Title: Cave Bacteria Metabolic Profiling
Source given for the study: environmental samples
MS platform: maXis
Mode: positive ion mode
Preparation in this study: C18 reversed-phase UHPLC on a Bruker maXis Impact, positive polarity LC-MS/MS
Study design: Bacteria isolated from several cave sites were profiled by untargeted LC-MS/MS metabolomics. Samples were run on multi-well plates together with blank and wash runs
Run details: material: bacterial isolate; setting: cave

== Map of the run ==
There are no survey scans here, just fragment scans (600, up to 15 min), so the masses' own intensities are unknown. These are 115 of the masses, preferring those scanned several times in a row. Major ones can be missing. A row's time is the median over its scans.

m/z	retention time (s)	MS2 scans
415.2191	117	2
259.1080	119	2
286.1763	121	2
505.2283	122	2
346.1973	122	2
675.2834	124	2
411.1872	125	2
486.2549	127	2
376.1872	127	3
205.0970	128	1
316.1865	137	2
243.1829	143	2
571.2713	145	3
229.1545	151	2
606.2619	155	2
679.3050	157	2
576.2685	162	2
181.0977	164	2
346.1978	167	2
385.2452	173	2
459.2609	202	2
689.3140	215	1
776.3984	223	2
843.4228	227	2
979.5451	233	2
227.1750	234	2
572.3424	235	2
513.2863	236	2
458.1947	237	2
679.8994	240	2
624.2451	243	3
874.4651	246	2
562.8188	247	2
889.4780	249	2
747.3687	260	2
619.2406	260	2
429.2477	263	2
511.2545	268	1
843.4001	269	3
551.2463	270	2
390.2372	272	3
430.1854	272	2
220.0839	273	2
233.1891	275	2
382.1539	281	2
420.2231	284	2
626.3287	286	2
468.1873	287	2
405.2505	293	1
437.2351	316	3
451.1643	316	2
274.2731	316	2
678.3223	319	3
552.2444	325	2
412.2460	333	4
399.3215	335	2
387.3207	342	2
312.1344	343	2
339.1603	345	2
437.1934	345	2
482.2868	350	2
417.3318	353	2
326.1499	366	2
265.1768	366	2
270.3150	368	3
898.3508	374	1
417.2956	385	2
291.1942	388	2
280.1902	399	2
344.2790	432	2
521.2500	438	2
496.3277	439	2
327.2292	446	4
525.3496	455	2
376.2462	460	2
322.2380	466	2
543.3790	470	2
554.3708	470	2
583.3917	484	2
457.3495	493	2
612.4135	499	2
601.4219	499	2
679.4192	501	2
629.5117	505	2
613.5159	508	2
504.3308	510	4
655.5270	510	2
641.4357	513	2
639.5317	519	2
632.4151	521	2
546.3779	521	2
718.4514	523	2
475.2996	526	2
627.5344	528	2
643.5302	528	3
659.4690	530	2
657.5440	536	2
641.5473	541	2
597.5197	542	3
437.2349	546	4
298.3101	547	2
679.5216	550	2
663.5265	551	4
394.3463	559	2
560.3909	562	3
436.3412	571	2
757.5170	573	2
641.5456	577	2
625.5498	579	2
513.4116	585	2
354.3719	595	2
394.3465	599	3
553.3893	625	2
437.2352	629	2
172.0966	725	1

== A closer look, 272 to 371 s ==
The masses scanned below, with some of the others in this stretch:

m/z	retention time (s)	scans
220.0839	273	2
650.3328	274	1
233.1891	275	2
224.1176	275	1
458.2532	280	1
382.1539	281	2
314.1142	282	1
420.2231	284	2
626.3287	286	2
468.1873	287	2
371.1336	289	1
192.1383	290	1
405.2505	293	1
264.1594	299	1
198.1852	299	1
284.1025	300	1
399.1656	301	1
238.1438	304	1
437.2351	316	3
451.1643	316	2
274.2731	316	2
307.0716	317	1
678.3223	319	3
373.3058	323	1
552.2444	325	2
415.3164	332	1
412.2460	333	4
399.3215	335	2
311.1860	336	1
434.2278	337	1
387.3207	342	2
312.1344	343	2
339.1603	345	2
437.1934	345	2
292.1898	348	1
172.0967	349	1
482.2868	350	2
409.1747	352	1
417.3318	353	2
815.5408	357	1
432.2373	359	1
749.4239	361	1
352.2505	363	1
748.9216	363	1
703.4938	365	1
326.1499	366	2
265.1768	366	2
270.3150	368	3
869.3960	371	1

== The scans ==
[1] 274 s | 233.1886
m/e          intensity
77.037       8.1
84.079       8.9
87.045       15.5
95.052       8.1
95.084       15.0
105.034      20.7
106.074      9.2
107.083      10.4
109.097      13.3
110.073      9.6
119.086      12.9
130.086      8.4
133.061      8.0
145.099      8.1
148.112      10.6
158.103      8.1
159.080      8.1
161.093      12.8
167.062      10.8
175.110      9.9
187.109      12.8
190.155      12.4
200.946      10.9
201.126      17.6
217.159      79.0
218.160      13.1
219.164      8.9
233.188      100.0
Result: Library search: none. Formula: undetermined. Low-mass fragments fit 87.045 C4H7O2+.

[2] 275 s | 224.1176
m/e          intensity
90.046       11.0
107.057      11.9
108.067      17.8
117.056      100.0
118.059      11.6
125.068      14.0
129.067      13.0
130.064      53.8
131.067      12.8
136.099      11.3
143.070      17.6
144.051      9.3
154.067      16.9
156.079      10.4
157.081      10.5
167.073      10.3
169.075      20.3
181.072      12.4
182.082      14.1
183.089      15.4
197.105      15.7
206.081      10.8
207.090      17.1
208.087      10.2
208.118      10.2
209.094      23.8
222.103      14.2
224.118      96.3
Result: Best ion formula, uncertain: C14H14N3+.
Peaks: 130.064 = C9H8N+ loss of C5H6N2; 154.067 = C11H8N+ loss of C3H6N2; 169.075 = C11H9N2+ loss of C3H5N; 197.105 = C13H13N2+ loss of HCN; 207.090 = C14H11N2+ loss of NH3; 208.087 = C13H10N3+ loss of CH4; 224.118 = precursor

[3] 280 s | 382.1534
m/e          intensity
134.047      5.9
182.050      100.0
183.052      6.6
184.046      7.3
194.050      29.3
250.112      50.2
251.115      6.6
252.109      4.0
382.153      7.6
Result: Likely CSc1nc(NCC=C(C)C)c2ncn(C3OC(CO)C(O)C3O)c2n1 (C16H23N5O4S, [M+H]+). Likely class: Purine nucleosides.
Peaks: 184.046 = C5H6N5O3+ loss of C11H18OS; 250.112 = C11H16N5S+ (piece *n1cnc2c(NCC=C(C)C)nc(SC)nc21); 252.109 = C10H14N5O3+ loss of C6H10OS; 382.153 = precursor
Ranked candidates for C16H23N5O4S [M+H]+: CSc1nc(NCC=C(C)C)c2ncn(C3OC(CO)C(O)C3O)c2n1 (74%); not listed (26%)

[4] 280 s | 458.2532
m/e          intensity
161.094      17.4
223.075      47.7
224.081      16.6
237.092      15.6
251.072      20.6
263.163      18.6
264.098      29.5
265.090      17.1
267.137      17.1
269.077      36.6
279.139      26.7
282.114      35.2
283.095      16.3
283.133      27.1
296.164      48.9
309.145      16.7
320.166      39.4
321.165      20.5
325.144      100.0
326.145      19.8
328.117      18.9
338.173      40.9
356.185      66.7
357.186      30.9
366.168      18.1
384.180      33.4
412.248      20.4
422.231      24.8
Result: Likely formula C26H35NO6 ([M+H]+, ion C26H36NO6+).
Peaks: 161.094 = C11H13O+; 223.075 = C15H11O2+; 237.092 = C16H13O2+; 251.072 = C16H11O3+; 263.163 = C16H23O3+ loss of C10H13NO3; 267.137 = C18H19O2+ loss of C8H17NO4; 279.139 = C19H19O2+ loss of C7H17NO4; 282.114 = C17H16NO3+ loss of C9H20O3; 283.095 = C17H15O4+ loss of C9H21NO2; 283.133 = C18H19O3+ loss of C8H17NO3; 296.164 = C19H22NO2+ loss of C7H14O4; 309.145 = C20H21O3+ loss of C6H15NO3; 325.144 = C20H21O4+ loss of C6H15NO2; 328.117 = C18H18NO5+ loss of C8H18O; 356.185 = C21H26NO4+ loss of C5H10O2; 384.180 = C22H26NO5+ loss of C4H10O; 412.248 = C25H34NO4+ loss of CH2O2; 422.231 = C26H32NO4+ loss of 2 H2O

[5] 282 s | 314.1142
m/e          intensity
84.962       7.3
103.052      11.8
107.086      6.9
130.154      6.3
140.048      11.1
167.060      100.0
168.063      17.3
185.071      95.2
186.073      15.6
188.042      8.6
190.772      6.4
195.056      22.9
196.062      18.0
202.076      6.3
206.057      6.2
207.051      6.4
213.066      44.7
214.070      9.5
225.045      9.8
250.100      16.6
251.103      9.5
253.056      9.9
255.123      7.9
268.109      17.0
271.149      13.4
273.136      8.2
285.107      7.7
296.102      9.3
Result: Tentatively CC(O)C(NC(=O)c1cc2c(cn1)[nH]c1ccccc12)C(=O)O (C16H15N3O4, [M+H]+).
Peaks: 103.052 = C3H7N2O2+; 107.086 = C8H11+; 140.048 = C10H6N+ loss of C6H10N2O4; 167.060 = C11H7N2+ loss of C5H9NO4; 185.071 = C11H9N2O+ loss of C5H7NO3; 195.056 = C12H7N2O+ loss of C4H9NO3; 196.062 = C9H10NO4+ loss of C7H6N2; 206.057 = C9H8N3O3+ loss of C7H8O; 213.066 = C12H9N2O2+ loss of C4H7NO2; 250.100 = C15H12N3O+ loss of CH2O2 + H2O; 268.109 = C15H14N3O2+ loss of CH2O2; 296.102 = C16H14N3O3+ loss of H2O
Ranked candidates for C16H15N3O4 [M+H]+: CC(O)C(NC(=O)c1cc2c(cn1)[nH]c1ccccc12)C(=O)O (57%); CC(O)C(NC(=O)c1nccc2c1[nH]c1ccccc12)C(=O)O (in silico) (4%); not listed (39%)

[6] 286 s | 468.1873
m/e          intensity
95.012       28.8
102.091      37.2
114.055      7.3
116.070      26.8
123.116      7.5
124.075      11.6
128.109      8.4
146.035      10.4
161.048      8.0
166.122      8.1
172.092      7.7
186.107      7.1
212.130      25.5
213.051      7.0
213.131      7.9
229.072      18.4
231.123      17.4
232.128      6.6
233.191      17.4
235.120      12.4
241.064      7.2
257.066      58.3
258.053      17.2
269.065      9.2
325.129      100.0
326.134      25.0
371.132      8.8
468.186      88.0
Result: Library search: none. Formula candidates: C22H30NO10+ 0.23. Low-mass fragments fit 116.070 C5H10NO2+.

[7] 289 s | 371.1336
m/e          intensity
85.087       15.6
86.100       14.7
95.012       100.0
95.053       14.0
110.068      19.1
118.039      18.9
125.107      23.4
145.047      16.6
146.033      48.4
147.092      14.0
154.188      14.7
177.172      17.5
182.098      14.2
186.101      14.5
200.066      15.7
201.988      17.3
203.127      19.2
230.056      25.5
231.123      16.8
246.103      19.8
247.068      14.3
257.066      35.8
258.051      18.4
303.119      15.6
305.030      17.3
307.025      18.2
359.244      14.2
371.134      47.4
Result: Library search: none. Formula candidates: C18H19N4O5+ 0.11.

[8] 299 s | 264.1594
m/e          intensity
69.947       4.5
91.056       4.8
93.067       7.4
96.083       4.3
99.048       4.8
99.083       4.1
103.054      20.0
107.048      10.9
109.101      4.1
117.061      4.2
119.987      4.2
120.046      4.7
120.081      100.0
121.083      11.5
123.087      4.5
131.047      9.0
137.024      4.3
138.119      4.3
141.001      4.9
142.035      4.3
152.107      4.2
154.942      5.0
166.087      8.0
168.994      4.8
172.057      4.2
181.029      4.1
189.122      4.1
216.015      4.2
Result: Likely formula C15H21NO3 ([M+H]+, ion C15H22NO3+). Likely class: Carboxylic acids and derivatives.
Peaks: 91.056 = C7H7+ loss of C8H15NO3; 103.054 = C8H7+ loss of C7H15NO3; 107.048 = C7H7O+ loss of C8H15NO2; 109.101 = C8H13+ loss of C7H9NO3; 120.046 = C7H6NO+ loss of C8H16O2; 120.081 = C8H10N+ loss of C7H12O3; 131.047 = C9H7O+ loss of C6H15NO2; 137.024 = C7H5O3+ loss of C8H17N; 152.107 = C9H14NO+ loss of C6H8O2; 166.087 = C9H12NO2+ loss of C6H10O
Ranked candidates for C15H21NO3 [M+H]+: Phe-C6:0, CCCCCC(=O)NC(Cc1ccccc1)C(=O)O (40%); 2-(4-methylpentanoylamino)-3-phenylpropanoic acid, CC(C)CCC(=O)NC(Cc1ccccc1)C(=O)O (22%); not listed (38%)

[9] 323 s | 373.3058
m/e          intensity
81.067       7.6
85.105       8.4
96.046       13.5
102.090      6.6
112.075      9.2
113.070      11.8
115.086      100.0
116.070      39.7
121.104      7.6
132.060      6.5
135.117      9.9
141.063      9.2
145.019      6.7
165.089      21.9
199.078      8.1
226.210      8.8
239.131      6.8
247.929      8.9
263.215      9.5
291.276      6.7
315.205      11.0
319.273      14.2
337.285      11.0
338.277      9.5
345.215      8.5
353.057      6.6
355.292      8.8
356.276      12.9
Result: Likely formula C20H40N2O4 ([M+H]+, ion C20H41N2O4+).
Peaks: 96.046 = C5H6NO+; 102.090 = C5H12NO+; 112.075 = C6H10NO+; 113.070 = C5H9N2O+; 115.086 = C5H11N2O+; 116.070 = C5H10NO2+; 135.117 = C10H15+; 165.089 = C5H13N2O4+; 319.273 = C20H35N2O+ loss of 3 H2O; 337.285 = C20H37N2O2+ loss of 2 H2O; 355.292 = C20H39N2O3+ loss of H2O; 356.276 = C20H38NO4+ loss of NH3

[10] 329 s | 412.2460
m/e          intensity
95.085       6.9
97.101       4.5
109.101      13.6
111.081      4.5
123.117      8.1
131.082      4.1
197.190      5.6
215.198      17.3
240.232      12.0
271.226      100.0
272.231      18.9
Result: Fragments are those of a lysophosphatidylethanolamine. Mass fits LPE 13:0, C18H38NO7P, as [M+H]+.
Peaks: 95.085 = C7H11+; 97.101 = C7H13+; 109.101 = C8H13+; 111.081 = C7H11O+; 123.117 = C9H15+; 197.190 = C13H25O+; 215.198 = C13H27O2+ loss of C5H12NO5P; 240.232 = C15H30NO+ loss of C3H9O6P; 271.226 = C16H31O3+ loss of C2H8NO4P

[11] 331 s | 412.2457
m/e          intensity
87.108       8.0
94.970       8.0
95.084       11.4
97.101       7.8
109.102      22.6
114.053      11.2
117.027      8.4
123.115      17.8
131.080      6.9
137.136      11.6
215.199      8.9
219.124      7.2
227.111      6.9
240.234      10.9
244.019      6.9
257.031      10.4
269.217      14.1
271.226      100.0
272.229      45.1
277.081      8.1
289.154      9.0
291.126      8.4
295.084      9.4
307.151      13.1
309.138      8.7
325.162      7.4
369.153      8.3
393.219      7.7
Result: Composition C18H39NO7P+; not identified further. Likely class: Glycerophospholipids.
Peaks: 95.084 = C7H11+; 97.101 = C7H13+; 109.102 = C8H13+; 215.199 = C13H27O2+ loss of C5H12NO5P; 240.234 = C15H30NO+ loss of C3H9O6P; 271.226 = C16H31O3+ loss of C2H8NO4P

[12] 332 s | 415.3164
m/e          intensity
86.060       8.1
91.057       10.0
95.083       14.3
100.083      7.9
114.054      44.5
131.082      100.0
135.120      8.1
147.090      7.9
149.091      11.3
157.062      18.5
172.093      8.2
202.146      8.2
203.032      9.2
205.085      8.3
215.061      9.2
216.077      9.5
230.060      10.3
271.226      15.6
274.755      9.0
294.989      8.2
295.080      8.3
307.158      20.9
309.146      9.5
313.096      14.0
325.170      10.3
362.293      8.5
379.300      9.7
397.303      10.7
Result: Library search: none. Formula candidates: C22H43N2O5+ 0.51. If right, neutral C22H42N2O5, [M+H]+. If C22H43N2O5+: assigned product ions: 397.303 C22H41N2O4+, 379.300 C22H39N2O3+, 362.293 C19H40NO5+, 271.226 C16H31O3+, 205.085 C12H13O3+, 157.062 C6H9N2O3+, 149.091 C5H13N2O3+, 131.082 C5H11N2O2+, 114.054 C5H8NO2+, 86.060 C4H8NO+. Precursor loses H2O to 397.303.

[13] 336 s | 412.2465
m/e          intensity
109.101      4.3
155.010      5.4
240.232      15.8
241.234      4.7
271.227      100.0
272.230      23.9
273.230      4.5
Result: LPE 13:0, C18H38NO7P, [M+H]+; lysophosphatidylethanolamine by its class-specific fragments. The spectrum gives chain length, not branching or attachment site.
Peaks: 109.101 = C8H13+; 155.010 = C3H8O5P+; 240.232 = C15H30NO+ loss of C3H9O6P; 271.227 = C16H31O3+ loss of C2H8NO4P

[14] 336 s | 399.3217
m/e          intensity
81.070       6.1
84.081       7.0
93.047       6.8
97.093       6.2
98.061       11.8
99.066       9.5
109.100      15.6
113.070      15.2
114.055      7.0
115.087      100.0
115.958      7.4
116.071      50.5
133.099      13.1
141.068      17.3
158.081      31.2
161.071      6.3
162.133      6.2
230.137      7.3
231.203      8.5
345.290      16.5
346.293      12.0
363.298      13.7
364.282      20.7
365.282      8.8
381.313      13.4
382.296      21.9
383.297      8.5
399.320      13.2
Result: Likely formula C22H42N2O4 ([M+H]+, ion C22H43N2O4+). Likely class: Carboxylic acids and derivatives.
Peaks: 81.070 = C6H9+; 84.081 = C5H10N+; 93.047 = C5H5N2+; 98.061 = C5H8NO+; 109.100 = C8H13+; 113.070 = C5H9N2O+; 114.055 = C5H8NO2+; 115.087 = C5H11N2O+; 116.071 = C5H10NO2+; 133.099 = C10H13+; 158.081 = C7H12NO3+; 161.071 = C9H9N2O+; 230.137 = C11H20NO4+ loss of C11H23N; 345.290 = C22H37N2O+ loss of 3 H2O; 346.293 = C19H40NO4+ loss of C3H3N; 363.298 = C22H39N2O2+ loss of 2 H2O; 364.282 = C22H38NO3+ loss of H2O + NH3; 365.282 = C21H37N2O3+; 381.313 = C22H41N2O3+ loss of H2O; 382.296 = C22H40NO4+ loss of NH3; 399.320 = precursor

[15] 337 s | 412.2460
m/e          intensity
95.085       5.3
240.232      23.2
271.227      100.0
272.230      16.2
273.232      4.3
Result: Lipid: LPE 13:0 (C18H38NO7P, [M+H]+). The spectrum gives chain length, not branching or attachment site.
Peaks: 95.085 = C7H11+; 240.232 = C15H30NO+ loss of C3H9O6P; 271.227 = C16H31O3+ loss of C2H8NO4P

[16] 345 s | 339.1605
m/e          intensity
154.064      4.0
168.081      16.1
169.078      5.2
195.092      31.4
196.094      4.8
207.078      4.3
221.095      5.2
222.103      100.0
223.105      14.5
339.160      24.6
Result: Likely formula C22H18N4 ([M+H]+, ion C22H19N4+). Likely class: Indoles and derivatives.
Peaks: 154.064 = C11H8N+ loss of C11H11N3; 168.081 = C12H10N+ loss of C10H9N3; 169.078 = C11H9N2+ loss of C11H10N2; 195.092 = C13H11N2+ loss of C9H8N2; 222.103 = C14H12N3+ loss of C8H7N; 339.160 = precursor
Ranked candidates for C22H18N4 [M+H]+: 2,5-bis(3-indolylmethyl)pyrazine, c1ccc2c(Cc3cnc(Cc4c[nH]c5ccccc45)cn3)c[nH]c2c1 (45%); not listed (55%)

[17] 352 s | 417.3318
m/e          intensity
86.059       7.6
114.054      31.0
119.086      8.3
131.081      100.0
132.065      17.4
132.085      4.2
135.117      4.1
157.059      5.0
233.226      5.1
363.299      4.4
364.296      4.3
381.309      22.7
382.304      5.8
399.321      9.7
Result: Likely formula C22H44N2O5 ([M+H]+, ion C22H45N2O5+). Likely class: Carboxylic acids and derivatives.
Peaks: 86.059 = C4H8NO+; 114.054 = C5H8NO2+; 119.086 = C9H11+; 131.081 = C5H11N2O2+; 132.065 = C5H10NO3+; 135.117 = C10H15+; 363.299 = C22H39N2O2+ loss of 3 H2O; 381.309 = C22H41N2O3+ loss of 2 H2O; 399.321 = C22H43N2O4+ loss of H2O

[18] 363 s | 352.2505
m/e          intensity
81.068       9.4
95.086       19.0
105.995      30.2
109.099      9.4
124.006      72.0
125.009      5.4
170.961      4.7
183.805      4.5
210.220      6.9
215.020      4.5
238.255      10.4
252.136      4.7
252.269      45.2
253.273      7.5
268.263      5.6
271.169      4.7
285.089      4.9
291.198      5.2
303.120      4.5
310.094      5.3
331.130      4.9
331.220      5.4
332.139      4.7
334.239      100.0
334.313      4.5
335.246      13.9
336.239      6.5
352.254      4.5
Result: Likely formula C17H37NO4S ([M+H]+, ion C17H38NO4S+). Likely class: Organic sulfonic acids and derivatives.
Peaks: 81.068 = C6H9+; 95.086 = C7H11+; 105.995 = C2H4NO2S+; 124.006 = C2H6NO3S+; 210.220 = C14H28N+; 238.255 = C16H32N+; 252.269 = C17H34N+; 268.263 = C17H34NO+; 291.198 = C15H31O3S+ loss of C2H7NO; 334.239 = C17H36NO3S+ loss of H2O; 352.254 = precursor

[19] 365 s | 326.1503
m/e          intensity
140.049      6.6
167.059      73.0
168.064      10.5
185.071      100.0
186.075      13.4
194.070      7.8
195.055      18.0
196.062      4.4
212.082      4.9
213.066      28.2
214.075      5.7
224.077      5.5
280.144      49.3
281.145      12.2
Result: Likely formula C18H19N3O3 ([M+H]+, ion C18H20N3O3+).
Peaks: 140.049 = C10H6N+ loss of C8H14N2O3; 167.059 = C11H7N2+ loss of C7H13NO3; 185.071 = C11H9N2O+ loss of C7H11NO2; 194.070 = C12H8N3+ loss of C6H12O3; 195.055 = C12H7N2O+ loss of C6H13NO2; 212.082 = C12H10N3O+ loss of C6H10O2; 213.066 = C12H9N2O2+ loss of C6H11NO; 280.144 = C17H18N3O+ loss of CH2O2
Ranked candidates for C18H19N3O3 [M+H]+: CCC(C)C(NC(=O)c1cc2c(cn1)[nH]c1ccccc12)C(=O)O (12%); CCC(C)C(NC(=O)c1nccc2c1[nH]c1ccccc12)C(=O)O (in silico) (9%); CC(C)CC(NC(=O)c1cc2c(cn1)[nH]c1ccccc12)C(=O)O (5%); not listed (74%)

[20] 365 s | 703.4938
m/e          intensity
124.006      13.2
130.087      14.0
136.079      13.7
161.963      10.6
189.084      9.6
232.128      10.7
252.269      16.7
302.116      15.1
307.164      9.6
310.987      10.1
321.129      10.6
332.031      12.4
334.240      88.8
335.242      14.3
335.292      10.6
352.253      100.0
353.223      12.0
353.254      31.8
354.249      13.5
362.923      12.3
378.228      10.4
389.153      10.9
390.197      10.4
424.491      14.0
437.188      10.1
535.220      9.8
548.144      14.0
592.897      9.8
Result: Appears at about the same time as scan 18, and the two masses fit one molecule, C17H37NO4S, as [M+H]+ there and [2M+H]+ here. That would make the ion C34H75N2O8S2+.
Peaks: 124.006 = C2H6NO3S+; 130.087 = C6H12NO2+; 136.079 = C5H14NOS+; 252.269 = C17H34N+; 424.491 = C29H62N+

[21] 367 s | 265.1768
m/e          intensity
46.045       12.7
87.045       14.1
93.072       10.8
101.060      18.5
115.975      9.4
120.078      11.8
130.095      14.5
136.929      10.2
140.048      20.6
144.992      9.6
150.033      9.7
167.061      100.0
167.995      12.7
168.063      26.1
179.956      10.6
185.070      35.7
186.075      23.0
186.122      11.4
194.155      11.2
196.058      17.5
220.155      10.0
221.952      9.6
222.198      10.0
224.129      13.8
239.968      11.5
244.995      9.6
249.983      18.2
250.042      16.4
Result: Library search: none. Formula: undetermined. Precursor loses CH3NO to 220.155. Low-mass fragments fit 93.072 C7H9+, 87.045 C4H7O2+.

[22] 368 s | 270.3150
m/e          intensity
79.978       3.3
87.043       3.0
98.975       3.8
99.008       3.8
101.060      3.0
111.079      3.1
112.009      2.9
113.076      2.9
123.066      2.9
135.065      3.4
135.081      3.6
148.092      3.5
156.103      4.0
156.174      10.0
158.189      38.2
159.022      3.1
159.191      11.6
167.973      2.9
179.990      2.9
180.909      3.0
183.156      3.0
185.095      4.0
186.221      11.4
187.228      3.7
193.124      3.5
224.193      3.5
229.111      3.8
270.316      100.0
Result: Best ion formula, uncertain: C18H40N+. Likely class: Organonitrogen compounds.
Peaks: 156.174 = C10H22N+ loss of C8H18; 158.189 = C10H24N+ loss of C8H16; 186.221 = C12H28N+ loss of C6H12; 270.316 = precursor

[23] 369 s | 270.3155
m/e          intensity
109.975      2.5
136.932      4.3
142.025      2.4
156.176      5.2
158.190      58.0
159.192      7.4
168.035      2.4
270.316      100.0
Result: Best ion formula, uncertain: C18H40N+. Likely class: Organonitrogen compounds.
Peaks: 156.176 = C10H22N+ loss of C8H18; 158.190 = C10H24N+ loss of C8H16; 270.316 = precursor

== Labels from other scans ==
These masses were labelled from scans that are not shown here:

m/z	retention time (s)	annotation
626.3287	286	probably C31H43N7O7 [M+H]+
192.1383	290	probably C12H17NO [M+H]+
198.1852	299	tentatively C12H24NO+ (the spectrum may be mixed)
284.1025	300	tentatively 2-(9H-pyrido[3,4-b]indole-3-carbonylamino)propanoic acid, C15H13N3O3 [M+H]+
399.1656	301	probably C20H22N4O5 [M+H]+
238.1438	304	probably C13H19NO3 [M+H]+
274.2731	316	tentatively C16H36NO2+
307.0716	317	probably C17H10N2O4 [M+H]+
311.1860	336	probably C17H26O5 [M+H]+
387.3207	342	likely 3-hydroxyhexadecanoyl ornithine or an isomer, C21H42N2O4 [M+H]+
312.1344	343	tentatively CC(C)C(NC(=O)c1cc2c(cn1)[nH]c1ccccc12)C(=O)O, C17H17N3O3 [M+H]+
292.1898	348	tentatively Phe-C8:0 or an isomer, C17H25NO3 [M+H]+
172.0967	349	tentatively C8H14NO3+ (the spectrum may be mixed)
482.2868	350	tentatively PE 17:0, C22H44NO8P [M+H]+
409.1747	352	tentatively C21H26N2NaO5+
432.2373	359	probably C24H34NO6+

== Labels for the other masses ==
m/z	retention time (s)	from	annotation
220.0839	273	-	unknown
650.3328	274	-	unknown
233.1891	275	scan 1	unknown
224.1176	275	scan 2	tentatively C14H14N3+
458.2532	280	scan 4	probably C26H35NO6 [M+H]+
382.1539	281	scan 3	likely CSc1nc(NCC=C(C)C)c2ncn(C3OC(CO)C(O)C3O)c2n1, C16H23N5O4S [M+H]+
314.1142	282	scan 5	tentatively CC(O)C(NC(=O)c1cc2c(cn1)[nH]c1ccccc12)C(=O)O, C16H15N3O4 [M+H]+
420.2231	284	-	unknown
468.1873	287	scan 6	unknown
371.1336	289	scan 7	unknown
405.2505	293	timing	probably [2M+Na]+ of the molecule that gives 192.1383 (C12H17NO)
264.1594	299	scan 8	probably C15H21NO3 [M+H]+
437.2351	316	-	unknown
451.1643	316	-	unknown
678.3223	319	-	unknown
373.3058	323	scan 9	probably C20H40N2O4 [M+H]+
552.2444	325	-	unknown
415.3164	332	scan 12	unknown
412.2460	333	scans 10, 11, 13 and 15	LPE 13:0, C18H38NO7P [M+H]+
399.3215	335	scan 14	probably C22H42N2O4 [M+H]+
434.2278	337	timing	probably [M+Na]+ of the molecule that gives 412.2460 (LPE 13:0)
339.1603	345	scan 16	probably C22H18N4 [M+H]+
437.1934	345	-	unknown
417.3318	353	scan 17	probably C22H44N2O5 [M+H]+
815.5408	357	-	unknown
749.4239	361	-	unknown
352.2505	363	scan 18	probably C17H37NO4S [M+H]+
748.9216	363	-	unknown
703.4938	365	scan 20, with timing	probably [2M+H]+ of the molecule that gives 352.2505 (C17H37NO4S)
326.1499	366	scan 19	probably C18H19N3O3 [M+H]+
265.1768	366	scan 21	unknown
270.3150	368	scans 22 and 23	tentatively C18H40N+
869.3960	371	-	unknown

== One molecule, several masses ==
- At 290 s, 2 masses probably come from one molecule, C12H17NO: 192.1383 [M+H]+ and 405.2505 [2M+Na]+.
- At 333 s, 2 masses probably come from one molecule, LPE 13:0 (C18H38NO7P): 412.2460 [M+H]+ and 434.2278 [M+Na]+.
- At 363 s, 2 masses probably come from one molecule, C17H37NO4S: 352.2505 [M+H]+ and 703.4938 [2M+H]+.